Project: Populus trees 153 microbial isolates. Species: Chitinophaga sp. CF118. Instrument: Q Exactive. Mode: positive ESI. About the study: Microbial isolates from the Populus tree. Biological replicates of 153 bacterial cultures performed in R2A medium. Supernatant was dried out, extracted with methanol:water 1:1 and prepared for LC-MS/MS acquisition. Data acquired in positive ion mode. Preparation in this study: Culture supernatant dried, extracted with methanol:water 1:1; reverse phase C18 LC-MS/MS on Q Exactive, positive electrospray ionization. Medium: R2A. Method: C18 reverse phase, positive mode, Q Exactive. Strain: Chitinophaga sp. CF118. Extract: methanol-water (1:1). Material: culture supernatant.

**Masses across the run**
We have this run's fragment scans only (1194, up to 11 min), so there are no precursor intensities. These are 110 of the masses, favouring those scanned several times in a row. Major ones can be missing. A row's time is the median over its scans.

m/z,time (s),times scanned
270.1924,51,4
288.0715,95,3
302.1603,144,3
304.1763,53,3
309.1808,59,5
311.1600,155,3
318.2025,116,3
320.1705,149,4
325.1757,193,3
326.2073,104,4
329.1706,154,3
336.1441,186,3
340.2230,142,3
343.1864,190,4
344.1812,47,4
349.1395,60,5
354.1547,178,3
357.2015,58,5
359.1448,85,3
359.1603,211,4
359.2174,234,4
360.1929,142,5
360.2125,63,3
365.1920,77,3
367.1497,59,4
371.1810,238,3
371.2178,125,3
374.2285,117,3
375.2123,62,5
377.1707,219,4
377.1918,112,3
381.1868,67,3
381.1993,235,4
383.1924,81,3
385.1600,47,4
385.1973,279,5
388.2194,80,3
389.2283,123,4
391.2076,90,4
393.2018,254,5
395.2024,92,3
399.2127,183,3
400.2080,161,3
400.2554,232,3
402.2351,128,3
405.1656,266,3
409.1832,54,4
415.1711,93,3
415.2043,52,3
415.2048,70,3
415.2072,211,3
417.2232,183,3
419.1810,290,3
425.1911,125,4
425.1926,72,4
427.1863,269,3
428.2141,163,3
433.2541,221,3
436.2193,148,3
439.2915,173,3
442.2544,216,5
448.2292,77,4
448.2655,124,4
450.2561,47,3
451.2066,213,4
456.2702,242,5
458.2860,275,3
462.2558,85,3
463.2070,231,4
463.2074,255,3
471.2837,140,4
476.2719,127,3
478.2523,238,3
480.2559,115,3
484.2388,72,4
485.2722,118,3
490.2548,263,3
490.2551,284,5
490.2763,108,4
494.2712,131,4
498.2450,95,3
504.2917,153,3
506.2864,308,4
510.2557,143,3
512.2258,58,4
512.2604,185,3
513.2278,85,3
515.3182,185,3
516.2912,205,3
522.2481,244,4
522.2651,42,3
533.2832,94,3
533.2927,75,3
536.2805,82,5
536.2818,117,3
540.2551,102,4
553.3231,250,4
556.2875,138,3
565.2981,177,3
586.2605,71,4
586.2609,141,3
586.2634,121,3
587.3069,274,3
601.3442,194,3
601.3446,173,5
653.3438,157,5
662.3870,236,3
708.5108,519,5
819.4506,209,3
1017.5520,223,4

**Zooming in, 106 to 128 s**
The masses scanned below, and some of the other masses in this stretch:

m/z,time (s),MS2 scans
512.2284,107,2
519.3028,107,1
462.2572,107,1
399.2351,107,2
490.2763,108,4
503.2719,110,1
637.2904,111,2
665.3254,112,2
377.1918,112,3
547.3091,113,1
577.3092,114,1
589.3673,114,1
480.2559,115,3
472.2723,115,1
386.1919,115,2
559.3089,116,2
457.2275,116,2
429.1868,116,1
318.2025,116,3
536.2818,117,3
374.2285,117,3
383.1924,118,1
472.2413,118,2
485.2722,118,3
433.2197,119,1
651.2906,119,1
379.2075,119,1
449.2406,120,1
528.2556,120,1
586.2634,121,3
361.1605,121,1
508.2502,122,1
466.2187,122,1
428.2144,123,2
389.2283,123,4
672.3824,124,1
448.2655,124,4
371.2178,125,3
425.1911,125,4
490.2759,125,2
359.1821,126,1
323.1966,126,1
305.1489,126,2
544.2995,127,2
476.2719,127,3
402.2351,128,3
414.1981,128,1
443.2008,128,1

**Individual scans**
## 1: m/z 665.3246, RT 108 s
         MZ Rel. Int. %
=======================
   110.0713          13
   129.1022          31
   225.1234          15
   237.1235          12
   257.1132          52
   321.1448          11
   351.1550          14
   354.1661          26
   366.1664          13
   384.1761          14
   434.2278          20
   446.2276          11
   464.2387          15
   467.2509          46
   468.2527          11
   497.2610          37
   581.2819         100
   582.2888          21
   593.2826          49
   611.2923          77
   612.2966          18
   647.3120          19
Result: Ranked ion formulas (unconfirmed): C28H49N4O14+ 0.40. Losses from the precursor: 3 H2O to 611.2923. Fragments with one fitting formula: 110.0713 C5H8N3+.

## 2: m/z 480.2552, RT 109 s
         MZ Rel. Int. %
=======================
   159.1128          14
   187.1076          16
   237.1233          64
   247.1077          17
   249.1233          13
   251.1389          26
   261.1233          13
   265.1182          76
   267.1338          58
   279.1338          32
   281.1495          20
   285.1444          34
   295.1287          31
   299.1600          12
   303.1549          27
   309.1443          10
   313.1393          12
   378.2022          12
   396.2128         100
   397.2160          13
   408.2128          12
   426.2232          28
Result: Losses from the precursor: 3 H2O to 426.2232. Fragments with one fitting formula: 159.1128 C7H15N2O2+.

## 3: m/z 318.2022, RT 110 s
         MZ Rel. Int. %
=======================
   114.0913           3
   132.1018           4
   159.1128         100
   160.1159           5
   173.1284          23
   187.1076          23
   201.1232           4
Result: C14H28N3O5+; most likely C14H27N3O5 as [M+H]+. No structure assigned. (p = 1.00).
Peak formulas, by exact mass:
  m/z 132.1018 C6H14NO2+ (loss of C8H14N2O3)
  m/z 159.1128 C7H15N2O2+ (loss of C7H13NO3)
  m/z 173.1284 C8H17N2O2+ (loss of C6H11NO3)
  m/z 187.1076 C8H15N2O3+ (loss of C6H13NO2)
  m/z 201.1232 C9H17N2O3+ (loss of C5H11NO2)
Structure candidates for C14H27N3O5 [M+H]+, most likely first:
  Ser-Val-Leu, CC(C)CC(NC(=O)C(NC(=O)C(N)CO)C(C)C)C(=O)O, p=0.25
  Ser-Val-Ile, CCC(C)C(NC(=O)C(NC(=O)C(N)CO)C(C)C)C(=O)O, p=0.12
  not listed, p=0.63

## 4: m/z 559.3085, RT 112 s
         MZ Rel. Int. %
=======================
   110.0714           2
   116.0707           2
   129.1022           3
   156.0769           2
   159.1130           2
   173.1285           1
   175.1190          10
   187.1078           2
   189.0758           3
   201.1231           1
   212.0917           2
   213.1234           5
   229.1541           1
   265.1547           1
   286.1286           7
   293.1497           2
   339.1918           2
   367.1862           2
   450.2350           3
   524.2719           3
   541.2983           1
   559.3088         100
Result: Ranked ion formulas (unconfirmed): C24H43N6O9+ 0.84. The first would be C24H42N6O9 as [M+H]+. Under C24H43N6O9+: assigned ions: 541.2983 C24H41N6O8+, 524.2719 C24H38N5O8+, 450.2350 C21H32N5O6+, 367.1862 C18H27N2O6+, 339.1918 C17H27N2O5+, 293.1497 C15H21N2O4+, 286.1286 C13H20NO6+, 265.1547 C14H21N2O3+, 229.1541 C11H21N2O3+, 213.1234 C10H17N2O3+, 212.0917 C10H14NO4+, 201.1231 C9H17N2O3+, 189.0758 C8H13O5+, 187.1078 C8H15N2O3+, 175.1190 C6H15N4O2+, 173.1285 C8H17N2O2+, 159.1130 C7H15N2O2+, 156.0769 C6H10N3O2+, 116.0707 C5H10NO2+, 110.0714 C5H8N3+. Losses from the precursor: H2O to 541.2983, H2O + NH3 to 524.2719.

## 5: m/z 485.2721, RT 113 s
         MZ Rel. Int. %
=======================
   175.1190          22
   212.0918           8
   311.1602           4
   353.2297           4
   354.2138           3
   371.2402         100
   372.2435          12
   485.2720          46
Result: Ion formula probably C21H37N6O7+. (p = 0.59).
Peak formulas, by exact mass:
  m/z 175.1190 C6H15N4O2+
  m/z 212.0918 C10H14NO4+
  m/z 311.1602 C15H23N2O5+ (loss of C6H14N4O2)
  m/z 371.2402 C16H31N6O4+ (loss of C5H6O3)
  m/z 485.2720 precursor

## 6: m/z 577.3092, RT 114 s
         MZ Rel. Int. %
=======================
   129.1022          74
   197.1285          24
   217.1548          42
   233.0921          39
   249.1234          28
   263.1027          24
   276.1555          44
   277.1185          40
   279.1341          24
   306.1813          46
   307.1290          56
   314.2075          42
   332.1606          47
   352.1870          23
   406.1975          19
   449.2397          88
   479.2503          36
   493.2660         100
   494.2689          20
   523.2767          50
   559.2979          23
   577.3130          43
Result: Ranked ion formulas (unconfirmed): C25H45N4O11+ 0.27. Losses from the precursor: H2O to 559.2979, 3 H2O to 523.2767.

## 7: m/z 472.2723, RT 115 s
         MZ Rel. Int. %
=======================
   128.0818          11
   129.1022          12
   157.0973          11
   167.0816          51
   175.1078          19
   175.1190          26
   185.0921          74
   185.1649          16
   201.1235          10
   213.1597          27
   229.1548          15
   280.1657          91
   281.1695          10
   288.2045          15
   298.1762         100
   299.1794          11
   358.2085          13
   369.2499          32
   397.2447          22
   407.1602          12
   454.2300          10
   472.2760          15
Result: Fragments with one fitting formula: 167.0816 C8H11N2O2+, 157.0973 C7H13N2O2+, 128.0818 C5H10N3O+.

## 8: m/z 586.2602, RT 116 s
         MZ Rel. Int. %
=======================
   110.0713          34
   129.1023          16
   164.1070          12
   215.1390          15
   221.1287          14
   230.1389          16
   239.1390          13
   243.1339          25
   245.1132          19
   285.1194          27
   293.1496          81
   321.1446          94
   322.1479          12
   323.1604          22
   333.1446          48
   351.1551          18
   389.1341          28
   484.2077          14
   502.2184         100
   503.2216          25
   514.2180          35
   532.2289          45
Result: Losses from the precursor: 3 H2O to 532.2289. Fragments with one fitting formula: 164.1070 C10H14NO+, 110.0713 C5H8N3+. Commonly read as 110.0713 (histidine immonium), though other structures fit.

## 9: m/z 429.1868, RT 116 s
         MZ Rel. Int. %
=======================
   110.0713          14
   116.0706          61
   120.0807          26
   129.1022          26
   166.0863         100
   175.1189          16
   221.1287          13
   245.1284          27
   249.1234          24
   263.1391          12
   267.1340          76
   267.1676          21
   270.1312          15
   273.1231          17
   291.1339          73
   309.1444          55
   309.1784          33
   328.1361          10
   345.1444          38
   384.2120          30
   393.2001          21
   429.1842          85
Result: Ranked ion formulas (unconfirmed): C19H29N2O9+ 0.32. Losses from the precursor: C6H10O5 to 267.1340, C6H12O6 to 249.1234. Fragments with one fitting formula: 116.0706 C5H10NO2+, 110.0713 C5H8N3+.

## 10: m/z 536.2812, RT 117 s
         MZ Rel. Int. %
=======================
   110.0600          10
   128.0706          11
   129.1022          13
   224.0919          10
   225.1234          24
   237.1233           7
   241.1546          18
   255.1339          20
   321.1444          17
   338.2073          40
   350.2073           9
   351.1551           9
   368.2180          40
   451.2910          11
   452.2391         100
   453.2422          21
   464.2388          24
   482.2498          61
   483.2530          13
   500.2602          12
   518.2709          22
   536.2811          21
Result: Losses from the precursor: H2O to 518.2709, 2 H2O to 500.2602, 3 H2O to 482.2498. Fragments with one fitting formula: 128.0706 C6H10NO2+, 110.0600 C6H8NO+.

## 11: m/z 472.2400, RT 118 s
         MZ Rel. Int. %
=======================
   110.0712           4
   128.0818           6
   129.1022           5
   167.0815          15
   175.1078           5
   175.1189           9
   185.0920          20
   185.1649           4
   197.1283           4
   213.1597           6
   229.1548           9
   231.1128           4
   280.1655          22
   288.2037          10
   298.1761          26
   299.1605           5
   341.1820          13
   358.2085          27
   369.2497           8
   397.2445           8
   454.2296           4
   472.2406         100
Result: C20H34N5O8+; most likely C20H33N5O8 as [M+H]+. No structure assigned. (p = 0.80).
Peak formulas, by exact mass:
  m/z 110.0712 C5H8N3+
  m/z 128.0818 C5H10N3O+
  m/z 167.0815 C8H11N2O2+
  m/z 175.1078 C7H15N2O3+
  m/z 175.1189 C6H15N4O2+
  m/z 185.0920 C8H13N2O3+
  m/z 185.1649 C10H21N2O+
  m/z 197.1283 C10H17N2O2+
  m/z 213.1597 C11H21N2O2+
  m/z 229.1548 C11H21N2O3+
  m/z 231.1128 C13H15N2O2+
  m/z 280.1655 C14H22N3O3+ (loss of C6H12N2O5)
  m/z 288.2037 C12H26N5O3+ (loss of C8H8O5)
  m/z 298.1761 C14H24N3O4+ (loss of C6H10N2O4)
  m/z 299.1605 C14H23N2O5+ (loss of C6H11N3O3)
  m/z 341.1820 C15H25N4O5+ (loss of C5H9NO3)
  m/z 358.2085 C15H28N5O5+ (loss of C5H6O3)
  m/z 369.2497 C18H33N4O4+ (loss of C2HNO4)
  m/z 397.2445 C19H33N4O5+ (loss of CHNO3)
  m/z 454.2296 C20H32N5O7+ (loss of H2O)
  m/z 472.2406 precursor

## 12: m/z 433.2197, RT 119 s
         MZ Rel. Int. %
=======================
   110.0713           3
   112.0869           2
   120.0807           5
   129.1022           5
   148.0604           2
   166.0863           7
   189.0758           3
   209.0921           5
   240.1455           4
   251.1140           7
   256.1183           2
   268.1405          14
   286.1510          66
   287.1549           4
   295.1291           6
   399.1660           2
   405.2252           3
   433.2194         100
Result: C20H29N6O5+; most likely C20H28N6O5 as [M+H]+. No structure assigned. (p = 0.85).
Peak formulas, by exact mass:
  m/z 110.0713 C5H8N3+
  m/z 166.0863 C9H12NO2+
  m/z 189.0758 C8H13O5+
  m/z 209.0921 C10H13N2O3+
  m/z 240.1455 C10H18N5O2+ (loss of C10H11NO3)
  m/z 251.1140 C11H15N4O3+ (loss of C9H14N2O2)
  m/z 268.1405 C11H18N5O3+ (loss of C9H11NO2)
  m/z 286.1510 C11H20N5O4+ (loss of C9H9NO)
  m/z 295.1291 C14H19N2O5+ (loss of C6H10N4)
  m/z 405.2252 C19H29N6O4+ (loss of CO)
  m/z 433.2194 precursor

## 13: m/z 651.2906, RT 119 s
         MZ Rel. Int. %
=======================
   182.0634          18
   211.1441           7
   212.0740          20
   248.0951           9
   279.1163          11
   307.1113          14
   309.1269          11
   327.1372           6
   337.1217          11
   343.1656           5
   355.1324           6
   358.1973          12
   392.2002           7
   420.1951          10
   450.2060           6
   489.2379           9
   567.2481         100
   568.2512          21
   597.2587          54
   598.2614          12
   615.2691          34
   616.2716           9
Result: C27H47N4O12S+; most likely C27H46N4O12S as [M+H]+. No structure assigned. (p = 0.73).
Peak formulas, by exact mass:
  m/z 182.0634 C9H12NOS+
  m/z 211.1441 C11H19N2O2+
  m/z 212.0740 C10H14NO2S+
  m/z 248.0951 C10H18NO4S+
  m/z 358.1973 C16H28N3O6+
  m/z 392.2002 C20H30N3O3S+
  m/z 489.2379 C21H37N4O7S+ (loss of C6H10O5)
  m/z 597.2587 C27H41N4O9S+ (loss of 3 H2O)
  m/z 615.2691 C27H43N4O10S+ (loss of 2 H2O)

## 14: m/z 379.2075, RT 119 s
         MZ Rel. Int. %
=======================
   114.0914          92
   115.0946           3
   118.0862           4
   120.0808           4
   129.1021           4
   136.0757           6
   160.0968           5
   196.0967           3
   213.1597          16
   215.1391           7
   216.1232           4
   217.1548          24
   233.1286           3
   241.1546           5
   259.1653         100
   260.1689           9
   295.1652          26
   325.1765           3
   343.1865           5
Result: C16H31N2O8+; most likely C16H30N2O8 as [M+H]+. No structure assigned. (p = 0.77).
Peak formulas, by exact mass:
  m/z 114.0914 C6H12NO+
  m/z 136.0757 C8H10NO+
  m/z 160.0968 C7H14NO3+
  m/z 213.1597 C11H21N2O2+ (loss of C5H10O6)
  m/z 215.1391 C10H19N2O3+ (loss of C6H12O5)
  m/z 216.1232 C10H18NO4+ (loss of C6H13NO4)
  m/z 217.1548 C10H21N2O3+ (loss of C6H10O5)
  m/z 241.1546 C12H21N2O3+ (loss of C4H10O5)
  m/z 259.1653 C12H23N2O4+ (loss of C4H8O4)
  m/z 295.1652 C15H23N2O4+
  m/z 343.1865 C16H27N2O6+ (loss of 2 H2O)

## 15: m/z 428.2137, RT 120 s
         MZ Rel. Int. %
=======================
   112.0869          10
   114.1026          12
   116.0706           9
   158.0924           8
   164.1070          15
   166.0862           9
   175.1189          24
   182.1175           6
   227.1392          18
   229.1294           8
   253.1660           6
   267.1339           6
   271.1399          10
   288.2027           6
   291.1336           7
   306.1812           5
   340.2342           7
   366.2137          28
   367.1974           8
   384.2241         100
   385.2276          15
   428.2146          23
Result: Ranked ion formulas (unconfirmed): C18H30N5O7+ 0.24. Losses from the precursor: CO2 to 384.2241. Fragments with one fitting formula: 164.1070 C10H14NO+, 158.0924 C6H12N3O2+, 116.0706 C5H10NO2+, 114.1026 C5H12N3+, 112.0869 C5H10N3+.

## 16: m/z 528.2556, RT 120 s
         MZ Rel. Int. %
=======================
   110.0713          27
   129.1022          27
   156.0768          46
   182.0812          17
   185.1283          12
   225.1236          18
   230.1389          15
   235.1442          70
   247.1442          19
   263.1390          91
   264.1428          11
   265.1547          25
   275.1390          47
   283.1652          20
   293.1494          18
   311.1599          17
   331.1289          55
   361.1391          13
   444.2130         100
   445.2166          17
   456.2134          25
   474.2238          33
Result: Losses from the precursor: 3 H2O to 474.2238. Fragments with one fitting formula: 156.0768 C6H10N3O2+, 110.0713 C5H8N3+. Commonly read as 110.0713 (histidine immonium), though other structures fit.

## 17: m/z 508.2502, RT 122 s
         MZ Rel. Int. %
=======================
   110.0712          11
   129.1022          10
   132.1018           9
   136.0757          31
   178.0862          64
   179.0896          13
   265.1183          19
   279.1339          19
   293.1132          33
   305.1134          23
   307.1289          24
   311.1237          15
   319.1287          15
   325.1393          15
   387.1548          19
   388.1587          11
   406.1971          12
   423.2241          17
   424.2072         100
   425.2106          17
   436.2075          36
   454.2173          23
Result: Losses from the precursor: 3 H2O to 454.2173. Fragments with one fitting formula: 136.0757 C8H10NO+, 132.1018 C6H14NO2+, 110.0712 C5H8N3+. Commonly read as 136.0757 (tyrosine immonium), though other structures fit.

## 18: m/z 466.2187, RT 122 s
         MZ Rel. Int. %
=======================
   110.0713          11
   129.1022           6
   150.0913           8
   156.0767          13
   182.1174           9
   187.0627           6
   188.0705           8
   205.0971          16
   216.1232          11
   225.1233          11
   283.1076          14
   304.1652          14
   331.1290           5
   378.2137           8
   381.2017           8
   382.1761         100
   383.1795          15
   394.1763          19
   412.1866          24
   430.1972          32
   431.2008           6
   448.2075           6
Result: C22H32N3O8+; most likely C22H31N3O8 as [M+H]+. No structure assigned. (p = 0.80).
Peak formulas, by exact mass:
  m/z 110.0713 C5H8N3+
  m/z 150.0913 C9H12NO+
  m/z 156.0767 C6H10N3O2+
  m/z 182.1174 C10H16NO2+
  m/z 188.0705 C11H10NO2+
  m/z 205.0971 C11H13N2O2+
  m/z 216.1232 C10H18NO4+
  m/z 225.1233 C11H17N2O3+
  m/z 304.1652 C16H22N3O3+ (loss of C6H10O5)
  m/z 331.1290 C17H19N2O5+ (loss of C5H13NO3)
  m/z 381.2017 C19H29N2O6+ (loss of C3H3NO2)
  m/z 382.1761 C21H24N3O4+
  m/z 394.1763 C22H24N3O4+
  m/z 412.1866 C22H26N3O5+ (loss of 3 H2O)
  m/z 430.1972 C22H28N3O6+ (loss of 2 H2O)
  m/z 448.2075 C22H30N3O7+ (loss of H2O)

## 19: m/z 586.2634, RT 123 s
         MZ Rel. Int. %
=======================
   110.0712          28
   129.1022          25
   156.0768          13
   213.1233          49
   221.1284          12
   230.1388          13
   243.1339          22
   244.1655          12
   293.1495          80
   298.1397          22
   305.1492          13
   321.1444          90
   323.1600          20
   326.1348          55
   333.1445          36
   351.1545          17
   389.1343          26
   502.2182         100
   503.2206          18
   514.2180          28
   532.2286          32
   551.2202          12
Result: Fragments with one fitting formula: 156.0768 C6H10N3O2+, 110.0712 C5H8N3+. Commonly read as 110.0712 (histidine immonium), though other structures fit.

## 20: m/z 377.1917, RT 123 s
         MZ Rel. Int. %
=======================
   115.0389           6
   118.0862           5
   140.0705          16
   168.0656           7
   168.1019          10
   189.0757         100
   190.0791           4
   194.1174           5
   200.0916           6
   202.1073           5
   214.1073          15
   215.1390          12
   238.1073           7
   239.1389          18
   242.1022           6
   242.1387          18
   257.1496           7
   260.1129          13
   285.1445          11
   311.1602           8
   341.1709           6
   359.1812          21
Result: C16H29N2O8+; most likely C16H28N2O8 as [M+H]+. No structure assigned. (p = 0.84).
Peak formulas, by exact mass:
  m/z 115.0389 C5H7O3+
  m/z 118.0862 C5H12NO2+
  m/z 140.0705 C7H10NO2+
  m/z 168.0656 C8H10NO3+
  m/z 168.1019 C9H14NO2+
  m/z 189.0757 C8H13O5+ (loss of C8H16N2O3)
  m/z 194.1174 C11H16NO2+ (loss of C5H13NO6)
  m/z 200.0916 C9H14NO4+ (loss of C7H15NO4)
  m/z 202.1073 C9H16NO4+ (loss of C7H13NO4)
  m/z 214.1073 C10H16NO4+ (loss of C6H13NO4)
  m/z 215.1390 C10H19N2O3+ (loss of C6H10O5)
  m/z 239.1389 C12H19N2O3+ (loss of C4H10O5)
  m/z 242.1022 C11H16NO5+ (loss of C5H13NO3)
  m/z 242.1387 C12H20NO4+ (loss of C4H9NO4)
  m/z 257.1496 C12H21N2O4+ (loss of C4H8O4)
  m/z 260.1129 C11H18NO6+ (loss of C5H11NO2)
  m/z 285.1445 C13H21N2O5+ (loss of C3H8O3)
  m/z 311.1602 C15H23N2O5+
  m/z 341.1709 C16H25N2O6+ (loss of 2 H2O)
  m/z 359.1812 C16H27N2O7+ (loss of H2O)

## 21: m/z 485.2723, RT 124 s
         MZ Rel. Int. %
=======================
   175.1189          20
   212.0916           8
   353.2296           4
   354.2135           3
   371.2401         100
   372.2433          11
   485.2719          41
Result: Ion formula probably C21H37N6O7+. (p = 0.59).
Peak formulas, by exact mass:
  m/z 175.1189 C6H15N4O2+
  m/z 212.0916 C10H14NO4+
  m/z 371.2401 C16H31N6O4+ (loss of C5H6O3)
  m/z 485.2719 precursor

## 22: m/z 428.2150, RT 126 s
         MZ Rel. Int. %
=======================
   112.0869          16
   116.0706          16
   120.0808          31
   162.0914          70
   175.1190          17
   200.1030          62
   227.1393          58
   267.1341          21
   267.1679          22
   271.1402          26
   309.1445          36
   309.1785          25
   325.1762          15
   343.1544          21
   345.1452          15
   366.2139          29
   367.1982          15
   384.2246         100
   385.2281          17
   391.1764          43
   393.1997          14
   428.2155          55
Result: Ion formula probably C21H31N3NaO5+. Another ion of the same compound would help confirm this. (p = 0.84).
Peak formulas, by exact mass:
  m/z 112.0869 C5H10N3+
  m/z 116.0706 C5H10NO2+
  m/z 162.0914 C10H12NO+
  m/z 200.1030 C8H14N3O3+
  m/z 227.1393 C11H19N2O3+
  m/z 267.1341 C13H19N2O4+ (loss of C8H12NNaO)
  m/z 267.1679 C12H24N2NaO3+ (loss of C9H7NO2)
  m/z 309.1445 C15H21N2O5+ (loss of C6H10NNa)
  m/z 309.1785 C14H26N2NaO4+ (loss of C7H5NO)
  m/z 325.1762 C16H25N2O5+ (loss of C5H6NNa)
  m/z 343.1544 C20H23O5+
  m/z 367.1982 C20H28N2NaO3+ (loss of CH3NO2)
  m/z 384.2246 C20H31N3NaO3+ (loss of CO2)
  m/z 428.2155 precursor

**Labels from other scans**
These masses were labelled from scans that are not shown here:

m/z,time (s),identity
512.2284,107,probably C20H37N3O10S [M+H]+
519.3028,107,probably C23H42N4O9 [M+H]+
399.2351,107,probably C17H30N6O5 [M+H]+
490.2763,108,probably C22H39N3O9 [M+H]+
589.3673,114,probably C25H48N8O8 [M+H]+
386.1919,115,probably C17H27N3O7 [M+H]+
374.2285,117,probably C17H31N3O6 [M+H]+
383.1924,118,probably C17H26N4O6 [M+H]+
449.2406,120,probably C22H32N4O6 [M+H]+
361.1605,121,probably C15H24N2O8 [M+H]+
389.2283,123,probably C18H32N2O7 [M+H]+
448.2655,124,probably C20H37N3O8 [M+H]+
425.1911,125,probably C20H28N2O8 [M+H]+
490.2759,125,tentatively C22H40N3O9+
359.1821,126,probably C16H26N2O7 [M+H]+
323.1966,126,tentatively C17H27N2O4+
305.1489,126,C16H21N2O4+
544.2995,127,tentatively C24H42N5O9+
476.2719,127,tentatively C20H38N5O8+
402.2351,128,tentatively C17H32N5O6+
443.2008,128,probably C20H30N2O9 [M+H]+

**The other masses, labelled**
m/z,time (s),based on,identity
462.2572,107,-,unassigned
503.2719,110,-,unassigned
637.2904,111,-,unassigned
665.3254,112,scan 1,unassigned
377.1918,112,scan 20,probably C16H28N2O8 [M+H]+
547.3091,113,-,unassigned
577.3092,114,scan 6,unassigned
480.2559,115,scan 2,unassigned
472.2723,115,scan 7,unassigned
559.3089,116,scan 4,unassigned
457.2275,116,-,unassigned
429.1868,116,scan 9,unassigned
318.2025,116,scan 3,probably C14H27N3O5 [M+H]+
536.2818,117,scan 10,unassigned
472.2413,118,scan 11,probably C20H33N5O8 [M+H]+
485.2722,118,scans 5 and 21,tentatively C21H37N6O7+
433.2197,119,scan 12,probably C20H28N6O5 [M+H]+
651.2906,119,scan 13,probably C27H46N4O12S [M+H]+
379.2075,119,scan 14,probably C16H30N2O8 [M+H]+
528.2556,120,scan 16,unassigned
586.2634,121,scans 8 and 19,unassigned
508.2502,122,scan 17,unassigned
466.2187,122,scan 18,probably C22H31N3O8 [M+H]+
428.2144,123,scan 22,tentatively C21H31N3NaO5+
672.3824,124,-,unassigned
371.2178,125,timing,probably [M+H-H2O]+ of the molecule that gives 389.2283 (C18H32N2O7)
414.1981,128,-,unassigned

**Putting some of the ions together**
- At 123 s, 2 masses probably come from one molecule, C18H32N2O7: 389.2283 [M+H]+ and 371.2178 [M+H-H2O]+.